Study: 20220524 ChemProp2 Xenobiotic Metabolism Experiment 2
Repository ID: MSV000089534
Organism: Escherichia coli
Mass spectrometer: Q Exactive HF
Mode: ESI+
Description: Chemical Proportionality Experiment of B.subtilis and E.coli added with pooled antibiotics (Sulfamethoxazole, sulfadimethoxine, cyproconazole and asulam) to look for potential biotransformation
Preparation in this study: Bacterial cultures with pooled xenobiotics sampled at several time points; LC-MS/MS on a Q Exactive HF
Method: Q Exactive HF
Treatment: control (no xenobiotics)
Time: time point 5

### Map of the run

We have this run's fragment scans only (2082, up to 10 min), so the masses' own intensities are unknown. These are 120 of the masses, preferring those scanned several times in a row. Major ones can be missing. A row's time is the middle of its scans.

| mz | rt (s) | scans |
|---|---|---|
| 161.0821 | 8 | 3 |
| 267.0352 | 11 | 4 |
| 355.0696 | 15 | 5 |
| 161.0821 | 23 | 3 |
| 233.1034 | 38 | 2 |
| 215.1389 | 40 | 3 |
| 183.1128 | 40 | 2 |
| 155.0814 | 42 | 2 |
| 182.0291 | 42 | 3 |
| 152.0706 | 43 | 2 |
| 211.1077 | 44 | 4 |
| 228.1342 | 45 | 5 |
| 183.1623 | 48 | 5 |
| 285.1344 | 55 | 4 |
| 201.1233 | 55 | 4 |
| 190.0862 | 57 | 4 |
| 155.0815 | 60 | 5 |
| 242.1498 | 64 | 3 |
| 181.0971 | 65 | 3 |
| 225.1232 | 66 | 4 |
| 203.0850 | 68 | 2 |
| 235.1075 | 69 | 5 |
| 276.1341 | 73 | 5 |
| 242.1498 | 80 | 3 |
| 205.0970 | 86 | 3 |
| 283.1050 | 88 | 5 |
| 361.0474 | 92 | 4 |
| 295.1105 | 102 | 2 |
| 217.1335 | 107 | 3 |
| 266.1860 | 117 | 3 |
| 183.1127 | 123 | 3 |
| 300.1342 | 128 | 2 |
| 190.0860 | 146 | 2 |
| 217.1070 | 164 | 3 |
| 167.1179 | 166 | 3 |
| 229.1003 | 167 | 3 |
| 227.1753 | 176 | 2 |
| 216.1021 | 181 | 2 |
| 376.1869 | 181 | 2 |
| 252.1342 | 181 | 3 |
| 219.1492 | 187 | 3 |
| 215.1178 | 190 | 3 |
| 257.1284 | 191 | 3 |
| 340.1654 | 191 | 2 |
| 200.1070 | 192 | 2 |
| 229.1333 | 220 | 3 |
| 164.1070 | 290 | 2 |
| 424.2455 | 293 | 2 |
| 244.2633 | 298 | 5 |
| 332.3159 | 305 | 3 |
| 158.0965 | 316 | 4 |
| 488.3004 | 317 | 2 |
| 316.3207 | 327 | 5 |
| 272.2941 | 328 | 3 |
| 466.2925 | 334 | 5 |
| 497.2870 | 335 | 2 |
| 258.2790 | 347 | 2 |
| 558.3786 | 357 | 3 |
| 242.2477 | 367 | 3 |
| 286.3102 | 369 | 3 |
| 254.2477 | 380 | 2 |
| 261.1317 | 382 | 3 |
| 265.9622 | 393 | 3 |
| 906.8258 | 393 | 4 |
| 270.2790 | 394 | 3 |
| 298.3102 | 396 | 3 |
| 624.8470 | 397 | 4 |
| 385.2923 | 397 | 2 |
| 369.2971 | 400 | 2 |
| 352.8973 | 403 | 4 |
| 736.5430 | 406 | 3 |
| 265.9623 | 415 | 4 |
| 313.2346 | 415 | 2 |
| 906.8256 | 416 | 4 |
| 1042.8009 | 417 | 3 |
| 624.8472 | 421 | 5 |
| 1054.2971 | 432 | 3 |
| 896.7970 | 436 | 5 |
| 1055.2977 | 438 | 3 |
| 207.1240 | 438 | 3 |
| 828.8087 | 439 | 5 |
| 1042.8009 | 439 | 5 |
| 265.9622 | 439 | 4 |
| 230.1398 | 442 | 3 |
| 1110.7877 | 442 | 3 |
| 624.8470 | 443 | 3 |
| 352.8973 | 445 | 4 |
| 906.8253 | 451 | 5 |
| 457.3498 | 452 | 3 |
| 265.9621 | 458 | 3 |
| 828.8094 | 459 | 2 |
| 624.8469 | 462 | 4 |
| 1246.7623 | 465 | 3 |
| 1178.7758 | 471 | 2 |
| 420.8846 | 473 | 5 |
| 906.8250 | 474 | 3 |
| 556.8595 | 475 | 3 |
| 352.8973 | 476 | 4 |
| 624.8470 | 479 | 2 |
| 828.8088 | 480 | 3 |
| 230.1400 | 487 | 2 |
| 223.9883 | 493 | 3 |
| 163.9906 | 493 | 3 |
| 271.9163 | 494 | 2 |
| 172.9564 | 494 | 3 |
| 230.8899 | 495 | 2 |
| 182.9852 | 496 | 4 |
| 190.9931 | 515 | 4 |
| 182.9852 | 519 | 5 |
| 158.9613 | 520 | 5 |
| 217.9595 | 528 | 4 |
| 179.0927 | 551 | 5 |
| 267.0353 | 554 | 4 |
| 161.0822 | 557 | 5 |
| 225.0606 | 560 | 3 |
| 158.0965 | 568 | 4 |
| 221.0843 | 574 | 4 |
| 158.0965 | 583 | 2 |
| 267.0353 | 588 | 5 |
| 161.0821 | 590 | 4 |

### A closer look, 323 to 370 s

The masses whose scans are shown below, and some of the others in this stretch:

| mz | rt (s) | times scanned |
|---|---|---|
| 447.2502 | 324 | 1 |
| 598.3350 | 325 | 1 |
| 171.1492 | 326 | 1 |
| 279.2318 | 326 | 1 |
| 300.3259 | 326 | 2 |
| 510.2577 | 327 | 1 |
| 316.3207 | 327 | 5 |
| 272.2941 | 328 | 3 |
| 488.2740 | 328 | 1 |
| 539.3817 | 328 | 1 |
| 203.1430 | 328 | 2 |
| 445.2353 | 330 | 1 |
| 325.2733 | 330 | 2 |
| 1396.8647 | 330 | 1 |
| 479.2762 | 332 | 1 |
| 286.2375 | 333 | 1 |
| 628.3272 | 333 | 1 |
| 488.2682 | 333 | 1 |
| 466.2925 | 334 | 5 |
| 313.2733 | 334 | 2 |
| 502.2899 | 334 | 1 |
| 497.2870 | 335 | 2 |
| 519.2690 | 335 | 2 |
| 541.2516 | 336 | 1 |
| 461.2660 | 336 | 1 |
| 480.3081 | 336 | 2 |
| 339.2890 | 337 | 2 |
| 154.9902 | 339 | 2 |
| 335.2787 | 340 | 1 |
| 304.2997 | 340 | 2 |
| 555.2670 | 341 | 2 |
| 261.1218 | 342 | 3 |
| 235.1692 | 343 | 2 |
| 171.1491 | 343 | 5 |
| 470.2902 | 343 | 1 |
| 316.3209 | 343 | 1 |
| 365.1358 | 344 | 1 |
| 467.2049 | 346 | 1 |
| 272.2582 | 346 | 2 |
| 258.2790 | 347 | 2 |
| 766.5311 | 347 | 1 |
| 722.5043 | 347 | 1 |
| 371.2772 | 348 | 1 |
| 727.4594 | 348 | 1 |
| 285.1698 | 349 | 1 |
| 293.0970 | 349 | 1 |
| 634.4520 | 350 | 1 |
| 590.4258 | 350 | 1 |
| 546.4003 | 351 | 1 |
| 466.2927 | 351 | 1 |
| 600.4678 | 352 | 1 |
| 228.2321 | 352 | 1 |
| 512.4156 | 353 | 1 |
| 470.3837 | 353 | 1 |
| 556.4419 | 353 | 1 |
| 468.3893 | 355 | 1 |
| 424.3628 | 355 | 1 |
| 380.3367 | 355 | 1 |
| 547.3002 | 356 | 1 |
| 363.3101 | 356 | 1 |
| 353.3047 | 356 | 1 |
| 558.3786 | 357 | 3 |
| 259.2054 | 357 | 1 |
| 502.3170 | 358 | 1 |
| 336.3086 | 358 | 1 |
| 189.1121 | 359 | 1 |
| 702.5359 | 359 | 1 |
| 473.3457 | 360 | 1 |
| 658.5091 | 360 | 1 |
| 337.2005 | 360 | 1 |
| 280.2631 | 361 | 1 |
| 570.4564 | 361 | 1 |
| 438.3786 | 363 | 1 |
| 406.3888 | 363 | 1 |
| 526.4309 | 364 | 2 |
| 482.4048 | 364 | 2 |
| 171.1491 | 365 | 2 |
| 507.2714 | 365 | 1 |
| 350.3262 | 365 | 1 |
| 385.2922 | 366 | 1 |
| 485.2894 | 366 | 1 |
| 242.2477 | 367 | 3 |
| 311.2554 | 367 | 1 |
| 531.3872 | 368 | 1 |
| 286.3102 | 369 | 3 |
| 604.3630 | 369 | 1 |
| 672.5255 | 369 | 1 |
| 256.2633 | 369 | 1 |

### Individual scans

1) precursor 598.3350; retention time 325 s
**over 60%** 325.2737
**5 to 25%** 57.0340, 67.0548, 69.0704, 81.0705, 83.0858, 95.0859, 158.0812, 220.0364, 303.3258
Ranked ion formulas (unconfirmed): C27H53NO11P+ 0.54; C29H53KNO9+ 0.31; C32H49NNaO8+ 0.14. If right, neutral C27H52NO11P, [M+H]+. If C27H53NO11P+: assigned product ions: 325.2737 C20H37O3+, 220.0364 C7H11NO5P+, 158.0812 C7H12NO3+, 95.0859 C7H11+, 83.0858 C6H11+, 81.0705 C6H9+, 69.0704 C5H9+, 67.0548 C5H7+, 57.0340 C3H5O+.

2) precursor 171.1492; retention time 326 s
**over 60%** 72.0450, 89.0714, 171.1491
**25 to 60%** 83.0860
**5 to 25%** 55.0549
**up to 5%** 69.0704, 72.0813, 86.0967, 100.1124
C9H19N2O+; most likely C9H18N2O as [M+H]+. No structure assigned.
Peak assignments:
  55.0549: C4H7+
  72.0450: C3H6NO+
  83.0860: C6H11+
  89.0714: C3H9N2O+
  171.1491: C9H19N2O+ precursor
Candidates for C9H18N2O [M+H]+, with the chance of each:
  3-Cyclohexyl-1,1-dimethylurea, CN(C)C(=O)NC1CCCCC1: 28%
  something else: 72%

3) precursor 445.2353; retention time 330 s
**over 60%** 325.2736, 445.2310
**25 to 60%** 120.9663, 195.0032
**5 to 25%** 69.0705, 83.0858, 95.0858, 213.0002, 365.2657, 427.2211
Fragments with one fitting formula: 95.0858 C7H11+, 83.0858 C6H11+.

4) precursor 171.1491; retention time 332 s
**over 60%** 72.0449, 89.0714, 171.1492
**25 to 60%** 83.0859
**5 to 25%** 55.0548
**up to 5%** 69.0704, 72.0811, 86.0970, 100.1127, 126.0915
C9H19N2O+; most likely C9H18N2O as [M+H]+. No structure assigned.
Peak assignments:
  55.0548: C4H7+
  72.0449: C3H6NO+
  83.0859: C6H11+
  89.0714: C3H9N2O+
  171.1492: C9H19N2O+ precursor
Candidates for C9H18N2O [M+H]+, with the chance of each:
  3-Cyclohexyl-1,1-dimethylurea, CN(C)C(=O)NC1CCCCC1: 28%
  something else: 72%

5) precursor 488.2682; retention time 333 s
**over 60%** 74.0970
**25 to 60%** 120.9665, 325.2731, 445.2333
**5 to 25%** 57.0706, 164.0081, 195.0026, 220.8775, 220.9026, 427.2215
No annotation.

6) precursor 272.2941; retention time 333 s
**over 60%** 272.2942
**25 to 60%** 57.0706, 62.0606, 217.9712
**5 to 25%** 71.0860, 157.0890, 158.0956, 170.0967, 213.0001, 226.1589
Best ion formula, uncertain: C17H38NO+.
Peak assignments:
  57.0706: C4H9+
  62.0606: C2H8NO+
  71.0860: C5H11+
  272.2942: C17H38NO+ precursor

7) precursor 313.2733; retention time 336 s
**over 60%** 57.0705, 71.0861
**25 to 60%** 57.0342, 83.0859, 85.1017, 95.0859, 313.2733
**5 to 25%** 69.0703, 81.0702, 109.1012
Probably MG 16:0, C19H38O4, as [M+H-H2O]+.
Peak assignments:
  57.0342: C3H5O+
  57.0705: C4H9+
  69.0703: C5H9+
  71.0861: C5H11+
  81.0702: C6H9+
  83.0859: C6H11+
  85.1017: C6H13+
  95.0859: C7H11+
  109.1012: C8H13+
  313.2733: C19H37O3+ precursor

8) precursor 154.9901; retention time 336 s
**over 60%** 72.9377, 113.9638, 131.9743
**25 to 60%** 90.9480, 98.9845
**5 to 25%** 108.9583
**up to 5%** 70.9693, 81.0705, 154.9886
Reads as inorganic or metal-containing ion.

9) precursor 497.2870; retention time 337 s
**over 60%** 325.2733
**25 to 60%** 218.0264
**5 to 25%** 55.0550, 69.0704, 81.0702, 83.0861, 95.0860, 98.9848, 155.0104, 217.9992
Tentatively the lipid LPG 17:1 (C23H45O9P, [M+H]+).
Peak assignments:
  55.0550: C4H7+
  69.0704: C5H9+
  81.0702: C6H9+
  83.0861: C6H11+
  95.0860: C7H11+
  98.9848: H4O4P+
  155.0104: C3H8O5P+
  325.2733: C20H37O3+

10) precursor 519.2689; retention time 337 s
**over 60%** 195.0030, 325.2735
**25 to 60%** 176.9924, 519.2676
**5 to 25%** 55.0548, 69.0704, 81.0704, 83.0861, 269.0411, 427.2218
Appears at about the same time as scan 9, and together they fit one molecule, C23H45O9P, as [M+H]+ there and [M+Na]+ here. The ion is then C23H45NaO9P+.
Peak assignments:
  55.0548: C4H7+
  69.0704: C5H9+
  81.0704: C6H9+
  83.0861: C6H11+
  176.9924: C3H7NaO5P+
  195.0030: C3H9NaO6P+
  325.2735: C20H37O3+
  427.2218: C20H37NaO6P+
  519.2676: C23H45NaO9P+ precursor

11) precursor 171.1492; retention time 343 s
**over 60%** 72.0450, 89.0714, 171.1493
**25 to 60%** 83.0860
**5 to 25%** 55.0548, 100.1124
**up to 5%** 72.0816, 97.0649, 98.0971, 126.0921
C9H19N2O+; most likely C9H18N2O as [M+H]+. No structure assigned.
Peak assignments:
  55.0548: C4H7+
  72.0450: C3H6NO+
  83.0860: C6H11+
  89.0714: C3H9N2O+
  100.1124: C6H14N+
  171.1493: C9H19N2O+ precursor
Candidates for C9H18N2O [M+H]+, with the chance of each:
  3-Cyclohexyl-1,1-dimethylurea, CN(C)C(=O)NC1CCCCC1: 28%
  something else: 72%

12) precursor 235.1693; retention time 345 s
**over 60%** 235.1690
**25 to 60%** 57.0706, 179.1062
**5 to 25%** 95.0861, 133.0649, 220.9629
Tentatively 3,5-Ditert-butyl-4-hydroxybenzaldehyde, CC(C)(C)c1cc(C=O)cc(C(C)(C)C)c1O or a related isomer (C15H22O2, [M+H]+).
Peak assignments:
  57.0706: C4H9+
  95.0861: C7H11+
  133.0649: C9H9O+
  179.1062: C11H15O2+
  235.1690: C15H23O2+ precursor
Candidates for C15H22O2 [M+H]+, with the chance of each:
  3,5-Ditert-butyl-4-hydroxybenzaldehyde, CC(C)(C)c1cc(C=O)cc(C(C)(C)C)c1O: 48%
  CCc1ccc(C(=O)OC(CC)C(C)C)cc1: 20%
  3,5-Di-tert-butylsalicylaldehyde, CC(C)(C)c1cc(C=O)c(O)c(C(C)(C)C)c1: 5%
  something else: 27%

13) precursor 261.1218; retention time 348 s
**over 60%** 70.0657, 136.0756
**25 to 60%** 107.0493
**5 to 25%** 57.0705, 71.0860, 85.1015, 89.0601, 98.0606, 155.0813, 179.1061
Fragments with one fitting formula: 155.0813 C7H11N2O2+, 136.0756 C8H10NO+, 107.0493 C7H7O+, 98.0606 C5H8NO+, 89.0601 C4H9O2+, 85.1015 C6H13+, 71.0860 C5H11+, 70.0657 C4H8N+. Possible markers: 136.0756 (tyrosine immonium), 70.0657 (proline immonium).

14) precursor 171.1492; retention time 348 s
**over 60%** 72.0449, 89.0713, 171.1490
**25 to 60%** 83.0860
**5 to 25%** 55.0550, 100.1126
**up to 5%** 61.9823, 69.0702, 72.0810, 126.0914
C9H19N2O+; most likely C9H18N2O as [M+H]+. No structure assigned.
Peak assignments:
  55.0550: C4H7+
  72.0449: C3H6NO+
  83.0860: C6H11+
  89.0713: C3H9N2O+
  100.1126: C6H14N+
  126.0914: C7H12NO+
  171.1490: C9H19N2O+ precursor
Candidates for C9H18N2O [M+H]+, with the chance of each:
  3-Cyclohexyl-1,1-dimethylurea, CN(C)C(=O)NC1CCCCC1: 28%
  something else: 72%

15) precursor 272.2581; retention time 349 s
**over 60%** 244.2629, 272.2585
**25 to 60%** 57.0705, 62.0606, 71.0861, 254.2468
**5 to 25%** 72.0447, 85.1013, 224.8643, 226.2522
C16H34NO2+; most likely C16H33NO2 as [M+H]+. No structure assigned.
Peak assignments:
  57.0705: C4H9+
  62.0606: C2H8NO+
  71.0861: C5H11+
  72.0447: C3H6NO+
  85.1013: C6H13+
  226.2522: C15H32N+
  244.2629: C15H34NO+
  272.2585: C16H34NO2+ precursor

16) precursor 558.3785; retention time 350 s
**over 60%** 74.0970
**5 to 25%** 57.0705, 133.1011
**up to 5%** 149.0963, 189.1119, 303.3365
Ranked ion formulas (unconfirmed): C33H52NO6+ 0.84. If C33H52NO6+: fragments: 133.1011 C10H13+, 74.0970 C4H12N+, 57.0705 C4H9+.

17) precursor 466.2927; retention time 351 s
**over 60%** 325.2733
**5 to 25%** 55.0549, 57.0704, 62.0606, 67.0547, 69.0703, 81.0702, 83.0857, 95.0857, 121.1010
Level 3: LPE 17:1 | C22H44NO7P | [M+H]+.
Peak assignments:
  55.0549: C4H7+
  57.0704: C4H9+
  62.0606: C2H8NO+
  67.0547: C5H7+
  69.0703: C5H9+
  81.0702: C6H9+
  83.0857: C6H11+
  95.0857: C7H11+
  121.1010: C9H13+
  325.2733: C20H37O3+

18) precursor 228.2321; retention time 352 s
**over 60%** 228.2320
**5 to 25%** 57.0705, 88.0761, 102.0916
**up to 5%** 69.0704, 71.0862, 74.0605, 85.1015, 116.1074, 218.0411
[M+H]+ of C14H29NO: Tetradecanamide, CCCCCCCCCCCCCC(N)=O, or an isomer much like it. Class: Fatty Acyls.
Peak assignments:
  57.0705: C4H9+
  69.0704: C5H9+
  71.0862: C5H11+
  74.0605: C3H8NO+
  85.1015: C6H13+
  88.0761: C4H10NO+
  102.0916: C5H12NO+
  116.1074: C6H14NO+
  228.2320: C14H30NO+ precursor

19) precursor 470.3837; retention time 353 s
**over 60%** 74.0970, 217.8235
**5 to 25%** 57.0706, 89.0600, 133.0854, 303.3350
Best ion formula, uncertain: C27H52NO5+.
Peak assignments:
  57.0706: C4H9+
  74.0970: C4H12N+

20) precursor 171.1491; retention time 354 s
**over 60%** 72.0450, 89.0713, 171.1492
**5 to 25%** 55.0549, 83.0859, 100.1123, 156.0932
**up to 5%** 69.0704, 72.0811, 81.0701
C9H19N2O+; most likely C9H18N2O as [M+H]+. No structure assigned.
Peak assignments:
  55.0549: C4H7+
  69.0704: C5H9+
  72.0450: C3H6NO+
  83.0859: C6H11+
  89.0713: C3H9N2O+
  100.1123: C6H14N+
  171.1492: C9H19N2O+ precursor
Candidates for C9H18N2O [M+H]+, with the chance of each:
  3-Cyclohexyl-1,1-dimethylurea, CN(C)C(=O)NC1CCCCC1: 28%
  something else: 72%

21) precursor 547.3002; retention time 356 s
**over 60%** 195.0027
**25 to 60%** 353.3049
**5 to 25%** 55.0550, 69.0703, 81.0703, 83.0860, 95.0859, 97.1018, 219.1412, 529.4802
Tentatively the lipid LPG 19:1 (C25H49O9P, [M+Na]+).
Peak assignments:
  55.0550: C4H7+
  69.0703: C5H9+
  81.0703: C6H9+
  83.0860: C6H11+
  95.0859: C7H11+
  97.1018: C7H13+
  195.0027: C3H9NaO6P+
  353.3049: C22H41O3+

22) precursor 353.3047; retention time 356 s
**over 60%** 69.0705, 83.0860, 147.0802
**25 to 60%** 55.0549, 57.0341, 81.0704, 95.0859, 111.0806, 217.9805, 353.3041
Probably MG 19:1, C22H42O4, as [M+H-H2O]+.
Peak assignments:
  55.0549: C4H7+
  57.0341: C3H5O+
  69.0705: C5H9+
  81.0704: C6H9+
  83.0860: C6H11+
  95.0859: C7H11+
  111.0806: C7H11O+
  147.0802: C10H11O+
  353.3041: C22H41O3+ precursor

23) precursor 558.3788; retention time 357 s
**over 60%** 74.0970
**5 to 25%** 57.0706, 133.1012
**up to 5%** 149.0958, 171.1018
Ranked ion formulas (unconfirmed): C33H52NO6+ 0.90. If C33H52NO6+: assigned ions: 133.1012 C10H13+, 74.0970 C4H12N+, 57.0706 C4H9+.

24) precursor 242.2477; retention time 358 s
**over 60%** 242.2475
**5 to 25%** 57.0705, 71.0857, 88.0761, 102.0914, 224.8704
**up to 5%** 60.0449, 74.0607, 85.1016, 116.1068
C15H32NO+; most likely C15H31NO as [M+H]+. No structure assigned.
Peak assignments:
  57.0705: C4H9+
  60.0449: C2H6NO+
  71.0857: C5H11+
  74.0607: C3H8NO+
  85.1016: C6H13+
  88.0761: C4H10NO+
  102.0914: C5H12NO+
  116.1068: C6H14NO+
  242.2475: C15H32NO+ precursor
Candidates for C15H31NO [M+H]+, with the chance of each:
  Pentadecanamide, CCCCCCCCCCCCCCC(N)=O: 21%
  N-tridecylacetamide, CCCCCCCCCCCCCNC(C)=O: 6%
  something else: 73%

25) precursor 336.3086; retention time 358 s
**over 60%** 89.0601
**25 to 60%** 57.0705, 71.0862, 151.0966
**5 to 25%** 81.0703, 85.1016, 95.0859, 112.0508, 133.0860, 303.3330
Fragments with one fitting formula: 133.0860 C6H13O3+, 112.0508 C4H6N3O+, 95.0859 C7H11+, 89.0601 C4H9O2+, 85.1016 C6H13+, 81.0703 C6H9+. Possible markers: 133.0860 (polyethylene glycol unit), 89.0601 (polyethylene glycol unit).

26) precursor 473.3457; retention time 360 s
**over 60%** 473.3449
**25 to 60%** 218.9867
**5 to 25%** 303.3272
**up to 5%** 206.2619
Best ion formula, uncertain: C24H50NaO7+. Another ion of the same compound would help confirm this.

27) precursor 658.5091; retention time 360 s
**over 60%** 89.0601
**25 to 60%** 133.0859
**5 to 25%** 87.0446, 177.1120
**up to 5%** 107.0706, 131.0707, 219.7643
C33H72NO11+; most likely C33H68O11 as [M+NH4]+. No structure assigned. Class: Organooxygen compounds.
Peak assignments:
  87.0446: C4H7O2+
  89.0601: C4H9O2+
  133.0859: C6H13O3+
  177.1120: C8H17O4+
Candidates for C33H68O11 [M+NH4]+, with the chance of each:
  C13-Alcohol-10-ethoxylate, CCCCCCCCCCCCCOCCOCCOCCOCCOCCOCCOCCOCCOCCOCCO: 23%
  CCCCCCCCCCCC(C)OCCOCCOCCOCCOCCOCCOCCOCCOCCOCCO: 20%
  CC(C)CCCCCCCCCCOCCOCCOCCOCCOCCOCCOCCOCCOCCOCCO: 5%
  something else: 52%

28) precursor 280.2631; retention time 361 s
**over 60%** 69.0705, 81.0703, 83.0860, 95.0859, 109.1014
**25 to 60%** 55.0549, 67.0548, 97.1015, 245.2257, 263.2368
Tentatively the lipid FA 18:2 amide (C18H33NO, [M+H]+).
Peak assignments:
  55.0549: C4H7+
  67.0548: C5H7+
  69.0705: C5H9+
  81.0703: C6H9+
  83.0860: C6H11+
  95.0859: C7H11+
  97.1015: C7H13+
  109.1014: C8H13+
  245.2257: C18H29+
  263.2368: C18H31O+

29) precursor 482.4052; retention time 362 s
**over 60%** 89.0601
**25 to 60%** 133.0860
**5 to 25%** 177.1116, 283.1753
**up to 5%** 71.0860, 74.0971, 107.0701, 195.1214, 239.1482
C25H56NO7+; most likely C25H52O7 as [M+NH4]+. No structure assigned.
Peak assignments:
  107.0701: C4H11O3+
  283.1753: C12H27O7+
Candidates for C25H52O7 [M+NH4]+, with the chance of each:
  CCCCCCCCCCCCCOCCOCCOCCOCCOCCOCCO: 27%
  CCCCCCCCCCCC(C)OCCOCCOCCOCCOCCOCCO (in silico): 8%
  something else: 65%

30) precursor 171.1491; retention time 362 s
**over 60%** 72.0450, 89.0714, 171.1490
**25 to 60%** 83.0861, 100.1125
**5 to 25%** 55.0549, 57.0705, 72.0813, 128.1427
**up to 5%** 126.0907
C9H19N2O+; most likely C9H18N2O as [M+H]+. No structure assigned.
Peak assignments:
  55.0549: C4H7+
  57.0705: C4H9+
  72.0450: C3H6NO+
  72.0813: C4H10N+
  83.0861: C6H11+
  89.0714: C3H9N2O+
  100.1125: C6H14N+
  128.1427: C8H18N+
  171.1490: C9H19N2O+ precursor

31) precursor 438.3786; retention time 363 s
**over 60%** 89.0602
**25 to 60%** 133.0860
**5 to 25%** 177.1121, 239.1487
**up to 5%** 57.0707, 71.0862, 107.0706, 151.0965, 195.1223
C23H52NO6+; most likely C23H48O6 as [M+NH4]+. No structure assigned. Class: Organooxygen compounds.
Peak assignments:
  239.1487: C10H23O6+
Candidates for C23H48O6 [M+NH4]+, with the chance of each:
  2-[2-[2-[2-(2-tridecoxyethoxy)ethoxy]ethoxy]ethoxy]ethanol, CCCCCCCCCCCCCOCCOCCOCCOCCOCCO: 20%
  CCCCCCCCCCCC(C)OCCOCCOCCOCCOCCO (in silico): 11%
  something else: 69%

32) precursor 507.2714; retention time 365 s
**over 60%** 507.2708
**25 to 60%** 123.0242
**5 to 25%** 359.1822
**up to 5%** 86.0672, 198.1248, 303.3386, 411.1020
The ion is C29H40NaO6+. Another ion of the same compound would help confirm this.

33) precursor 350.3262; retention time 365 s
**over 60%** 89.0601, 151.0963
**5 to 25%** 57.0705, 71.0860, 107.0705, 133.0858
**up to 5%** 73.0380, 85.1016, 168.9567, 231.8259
Tentatively 2-[2-(2-tridecoxyethoxy)ethoxy]ethanol, CCCCCCCCCCCCCOCCOCCOCCO or a related isomer (C19H40O4, [M+NH4]+). Class: Organooxygen compounds.
Peak assignments:
  57.0705: C4H9+
  71.0860: C5H11+
  107.0705: C4H11O3+
  151.0963: C6H15O4+

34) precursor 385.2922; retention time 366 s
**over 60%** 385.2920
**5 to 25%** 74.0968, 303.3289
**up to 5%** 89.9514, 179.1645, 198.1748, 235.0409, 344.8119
Best ion formula, uncertain: C20H42NaO5+. Another ion of the same compound would help confirm this.

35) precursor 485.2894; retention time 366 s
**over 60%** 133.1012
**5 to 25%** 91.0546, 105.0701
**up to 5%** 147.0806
[M+H]+ of C29H40O6, probably CCCc1ccc(C2OC(C(O)CO)C3OC(c4ccc(CCC)cc4)OC(CCC)C3O2)cc1. Class: Benzene and substituted derivatives.
Peak assignments:
  91.0546: C7H7+ benzyl/tropylium
  105.0701: C8H9+
  133.1012: C10H13+
Candidates for C29H40O6 [M+H]+, with the chance of each:
  CCCc1ccc(C2OC(C(O)CO)C3OC(c4ccc(CCC)cc4)OC(CCC)C3O2)cc1: 87%
  something else: 13%

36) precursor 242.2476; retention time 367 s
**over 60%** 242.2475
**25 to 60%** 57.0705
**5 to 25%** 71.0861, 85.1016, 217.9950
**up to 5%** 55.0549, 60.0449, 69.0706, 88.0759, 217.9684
The ion is C15H32NO+.
Peak assignments:
  57.0705: C4H9+
  71.0861: C5H11+
  85.1016: C6H13+
  242.2475: C15H32NO+ precursor

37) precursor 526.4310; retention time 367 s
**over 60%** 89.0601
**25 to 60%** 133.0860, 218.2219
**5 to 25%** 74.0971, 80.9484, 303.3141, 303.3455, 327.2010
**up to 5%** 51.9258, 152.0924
C27H60NO8+; most likely C27H56O8 as [M+NH4]+. No structure assigned. Class: Organooxygen compounds.
Peak assignments:
  152.0924: C5H14NO4+
  327.2010: C14H31O8+

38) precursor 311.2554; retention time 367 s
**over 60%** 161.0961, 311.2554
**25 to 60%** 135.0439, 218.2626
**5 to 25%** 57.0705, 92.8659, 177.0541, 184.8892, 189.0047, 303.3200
The ion is C17H36NaO3+. Another ion of the same compound would help confirm this.

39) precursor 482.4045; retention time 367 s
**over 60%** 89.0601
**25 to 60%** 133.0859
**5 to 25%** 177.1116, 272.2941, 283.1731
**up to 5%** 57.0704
C25H56NO7+; most likely C25H52O7 as [M+NH4]+. No structure assigned. Class: Organooxygen compounds.
Peak assignments:
  57.0704: C4H9+
  272.2941: C17H38NO+
Candidates for C25H52O7 [M+NH4]+, with the chance of each:
  CCCCCCCCCCCCCOCCOCCOCCOCCOCCOCCO: 28%
  CCCCCCCCCCCC(C)OCCOCCOCCOCCOCCOCCO (in silico): 6%
  something else: 66%

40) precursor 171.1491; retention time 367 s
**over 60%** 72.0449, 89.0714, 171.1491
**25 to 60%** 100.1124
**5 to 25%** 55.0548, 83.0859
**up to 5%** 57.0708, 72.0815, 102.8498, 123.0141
C9H19N2O+; most likely C9H18N2O as [M+H]+. No structure assigned.
Peak assignments:
  55.0548: C4H7+
  57.0708: C4H9+
  72.0449: C3H6NO+
  72.0815: C4H10N+
  83.0859: C6H11+
  89.0714: C3H9N2O+
  100.1124: C6H14N+
  171.1491: C9H19N2O+ precursor

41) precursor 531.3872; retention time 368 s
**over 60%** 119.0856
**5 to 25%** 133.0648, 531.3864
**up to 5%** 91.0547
Appears at about the same time as scan 37, and together they fit one molecule, C27H56O8, as [M+NH4]+ there and [M+Na]+ here. That would make the ion C27H56NaO8+.
Peak assignments:
  119.0856: C9H11+
  133.0648: C9H9O+
  531.3864: C27H56NaO8+ precursor

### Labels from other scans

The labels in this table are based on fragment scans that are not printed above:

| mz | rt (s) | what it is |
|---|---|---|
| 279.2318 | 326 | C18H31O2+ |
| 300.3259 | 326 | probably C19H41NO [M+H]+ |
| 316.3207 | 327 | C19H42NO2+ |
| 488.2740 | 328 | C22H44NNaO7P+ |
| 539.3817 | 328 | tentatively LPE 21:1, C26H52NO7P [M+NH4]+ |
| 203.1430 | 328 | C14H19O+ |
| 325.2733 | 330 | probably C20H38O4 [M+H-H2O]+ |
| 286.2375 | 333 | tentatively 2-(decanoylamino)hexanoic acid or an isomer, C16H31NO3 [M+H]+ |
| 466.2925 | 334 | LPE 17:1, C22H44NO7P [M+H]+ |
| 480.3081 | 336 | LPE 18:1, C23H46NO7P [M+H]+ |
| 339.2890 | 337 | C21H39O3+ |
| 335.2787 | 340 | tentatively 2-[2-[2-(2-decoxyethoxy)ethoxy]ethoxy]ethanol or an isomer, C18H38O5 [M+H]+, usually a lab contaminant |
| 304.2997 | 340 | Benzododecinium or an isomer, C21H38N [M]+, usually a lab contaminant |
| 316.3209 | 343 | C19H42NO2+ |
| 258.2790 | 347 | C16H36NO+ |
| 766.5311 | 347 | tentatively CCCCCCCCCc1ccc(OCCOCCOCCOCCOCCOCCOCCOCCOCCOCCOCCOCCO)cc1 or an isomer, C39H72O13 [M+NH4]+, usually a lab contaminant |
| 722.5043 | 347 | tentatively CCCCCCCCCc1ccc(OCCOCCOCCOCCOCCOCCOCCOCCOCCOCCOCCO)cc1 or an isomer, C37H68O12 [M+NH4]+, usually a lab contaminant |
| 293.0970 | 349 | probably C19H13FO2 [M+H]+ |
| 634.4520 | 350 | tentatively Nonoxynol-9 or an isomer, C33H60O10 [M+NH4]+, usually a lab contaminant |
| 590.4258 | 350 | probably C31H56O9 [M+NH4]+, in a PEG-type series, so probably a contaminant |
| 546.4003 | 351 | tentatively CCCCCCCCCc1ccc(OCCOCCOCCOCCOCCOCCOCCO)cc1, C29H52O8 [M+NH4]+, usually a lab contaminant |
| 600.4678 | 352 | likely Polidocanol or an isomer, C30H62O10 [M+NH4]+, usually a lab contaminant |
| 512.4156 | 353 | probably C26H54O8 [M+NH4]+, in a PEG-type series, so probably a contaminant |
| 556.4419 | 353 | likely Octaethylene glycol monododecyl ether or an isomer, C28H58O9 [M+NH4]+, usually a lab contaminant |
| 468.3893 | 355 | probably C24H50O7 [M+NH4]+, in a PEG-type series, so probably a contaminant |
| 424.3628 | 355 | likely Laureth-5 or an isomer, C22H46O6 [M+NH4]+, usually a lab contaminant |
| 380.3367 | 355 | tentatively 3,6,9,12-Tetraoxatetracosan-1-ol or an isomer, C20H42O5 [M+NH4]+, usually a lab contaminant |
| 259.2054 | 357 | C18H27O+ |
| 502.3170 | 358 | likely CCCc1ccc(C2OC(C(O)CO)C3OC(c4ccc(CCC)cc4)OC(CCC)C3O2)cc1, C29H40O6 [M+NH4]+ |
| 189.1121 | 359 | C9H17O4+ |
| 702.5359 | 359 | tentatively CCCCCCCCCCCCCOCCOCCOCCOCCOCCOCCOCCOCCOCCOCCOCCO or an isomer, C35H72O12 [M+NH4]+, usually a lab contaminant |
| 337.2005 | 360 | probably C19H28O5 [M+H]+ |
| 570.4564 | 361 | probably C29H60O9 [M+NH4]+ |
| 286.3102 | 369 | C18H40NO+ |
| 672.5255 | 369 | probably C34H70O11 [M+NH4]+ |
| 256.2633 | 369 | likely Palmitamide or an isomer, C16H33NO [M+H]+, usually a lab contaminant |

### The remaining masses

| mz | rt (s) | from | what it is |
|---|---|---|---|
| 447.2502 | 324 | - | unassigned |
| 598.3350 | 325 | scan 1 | unassigned |
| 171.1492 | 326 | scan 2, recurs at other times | probably C9H18N2O [M+H]+ (perhaps background, or a peak's tail) |
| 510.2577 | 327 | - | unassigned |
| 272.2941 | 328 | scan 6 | tentatively C17H38NO+ |
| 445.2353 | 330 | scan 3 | unassigned |
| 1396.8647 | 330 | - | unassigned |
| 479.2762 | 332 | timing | probably [M+H-H2O]+ of the molecule that gives 497.2870 (tentatively LPG 17:1) |
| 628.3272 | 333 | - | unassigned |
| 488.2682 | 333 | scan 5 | unassigned |
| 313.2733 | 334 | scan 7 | likely MG 16:0, C19H38O4 [M+H-H2O]+ |
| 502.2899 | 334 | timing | probably [M+Na]+ of the molecule that gives 480.3081 (LPE 18:1) |
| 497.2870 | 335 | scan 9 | tentatively LPG 17:1, C23H45O9P [M+H]+ |
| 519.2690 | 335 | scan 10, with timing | probably [M+Na]+ of the molecule that gives 497.2870 (tentatively LPG 17:1) |
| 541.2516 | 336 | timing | probably [M+2Na-H]+ of the molecule that gives 497.2870 (tentatively LPG 17:1) |
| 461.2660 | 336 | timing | probably [M+H-2H2O]+ of the molecule that gives 497.2870 (tentatively LPG 17:1) |
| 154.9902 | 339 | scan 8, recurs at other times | probably an inorganic or metal-containing ion (perhaps background, or a peak's tail) |
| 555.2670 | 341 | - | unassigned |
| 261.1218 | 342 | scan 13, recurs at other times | unassigned (perhaps background, or a peak's tail) |
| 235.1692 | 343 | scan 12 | tentatively 3,5-Ditert-butyl-4-hydroxybenzaldehyde or an isomer, C15H22O2 [M+H]+, usually a lab contaminant |
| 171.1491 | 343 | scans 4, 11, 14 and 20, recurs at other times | probably C9H18N2O [M+H]+ (perhaps background, or a peak's tail) |
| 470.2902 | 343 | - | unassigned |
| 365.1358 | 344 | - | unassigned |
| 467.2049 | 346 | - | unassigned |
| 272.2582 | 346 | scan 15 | probably C16H33NO2 [M+H]+ |
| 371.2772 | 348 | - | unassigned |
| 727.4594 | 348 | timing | probably [M+Na]+ of the molecule that gives 722.5043 (C37H68O12), usually a lab contaminant |
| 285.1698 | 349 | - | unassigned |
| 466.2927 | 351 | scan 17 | LPE 17:1, C22H44NO7P [M+H]+ |
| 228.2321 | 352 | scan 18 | Tetradecanamide or an isomer, C14H29NO [M+H]+, usually a lab contaminant |
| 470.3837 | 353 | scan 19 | tentatively C27H52NO5+ |
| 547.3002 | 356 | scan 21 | tentatively LPG 19:1, C25H49O9P [M+Na]+ |
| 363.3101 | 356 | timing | probably [M+H]+ of the molecule that gives 380.3367 (tentatively 3,6,9,12-Tetraoxatetracosan-1-ol or an isomer), usually a lab contaminant |
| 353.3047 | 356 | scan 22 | likely MG 19:1, C22H42O4 [M+H-H2O]+ |
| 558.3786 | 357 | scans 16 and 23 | unassigned |
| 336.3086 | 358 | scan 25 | unassigned |
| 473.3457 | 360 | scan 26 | tentatively C24H50NaO7+ |
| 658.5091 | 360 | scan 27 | probably C33H68O11 [M+NH4]+ |
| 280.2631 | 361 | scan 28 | tentatively FA 18:2 amide, C18H33NO [M+H]+ |
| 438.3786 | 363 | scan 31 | probably C23H48O6 [M+NH4]+ |
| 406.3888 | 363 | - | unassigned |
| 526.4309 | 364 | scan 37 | probably C27H56O8 [M+NH4]+ |
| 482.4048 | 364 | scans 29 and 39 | probably C25H52O7 [M+NH4]+ |
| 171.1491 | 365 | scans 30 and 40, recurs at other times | probably C9H18N2O [M+H]+ (perhaps background, or a peak's tail) |
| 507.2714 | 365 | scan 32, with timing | probably [M+Na]+ of the molecule that gives 485.2894 (C29H40O6) |
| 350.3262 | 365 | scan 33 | tentatively 2-[2-(2-tridecoxyethoxy)ethoxy]ethanol or an isomer, C19H40O4 [M+NH4]+, usually a lab contaminant |
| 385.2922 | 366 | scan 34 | tentatively C20H42NaO5+ |
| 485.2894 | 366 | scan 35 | likely CCCc1ccc(C2OC(C(O)CO)C3OC(c4ccc(CCC)cc4)OC(CCC)C3O2)cc1, C29H40O6 [M+H]+ |
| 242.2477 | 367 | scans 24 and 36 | probably C15H31NO [M+H]+ |
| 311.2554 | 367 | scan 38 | probably C17H36NaO3+ |
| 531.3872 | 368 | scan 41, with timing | probably [M+Na]+ of the molecule that gives 526.4309 (C27H56O8) |
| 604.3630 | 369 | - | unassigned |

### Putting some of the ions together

- At 335 s, 5 masses probably come from one molecule, tentatively LPG 17:1 (C23H45O9P): 497.2870 [M+H]+, 519.2690 [M+Na]+, 479.2762 [M+H-H2O]+, 461.2660 [M+H-2H2O]+ and 541.2516 [M+2Na-H]+.
- At 336 s, 2 masses probably come from one molecule, LPE 18:1 (C23H46NO7P): 480.3081 [M+H]+ and 502.2899 [M+Na]+.
- At 347 s, 2 masses probably come from one molecule, tentatively CCCCCCCCCc1ccc(OCCOCCOCCOCCOCCOCCOCCOCCOCCOCCOCCO)cc1 or an isomer (C37H68O12), usually a lab contaminant: 722.5043 [M+NH4]+ and 727.4594 [M+Na]+.
- At 355 s, 2 masses probably come from one molecule, tentatively 3,6,9,12-Tetraoxatetracosan-1-ol or an isomer (C20H42O5), usually a lab contaminant: 380.3367 [M+NH4]+ and 363.3101 [M+H]+.
- At 364 s, 2 masses probably come from one molecule, C27H56O8: 526.4309 [M+NH4]+ and 531.3872 [M+Na]+.
- At 366 s, 2 masses probably come from one molecule, likely CCCc1ccc(C2OC(C(O)CO)C3OC(c4ccc(CCC)cc4)OC(CCC)C3O2)cc1 (C29H40O6): 485.2894 [M+H]+ and 507.2714 [M+Na]+.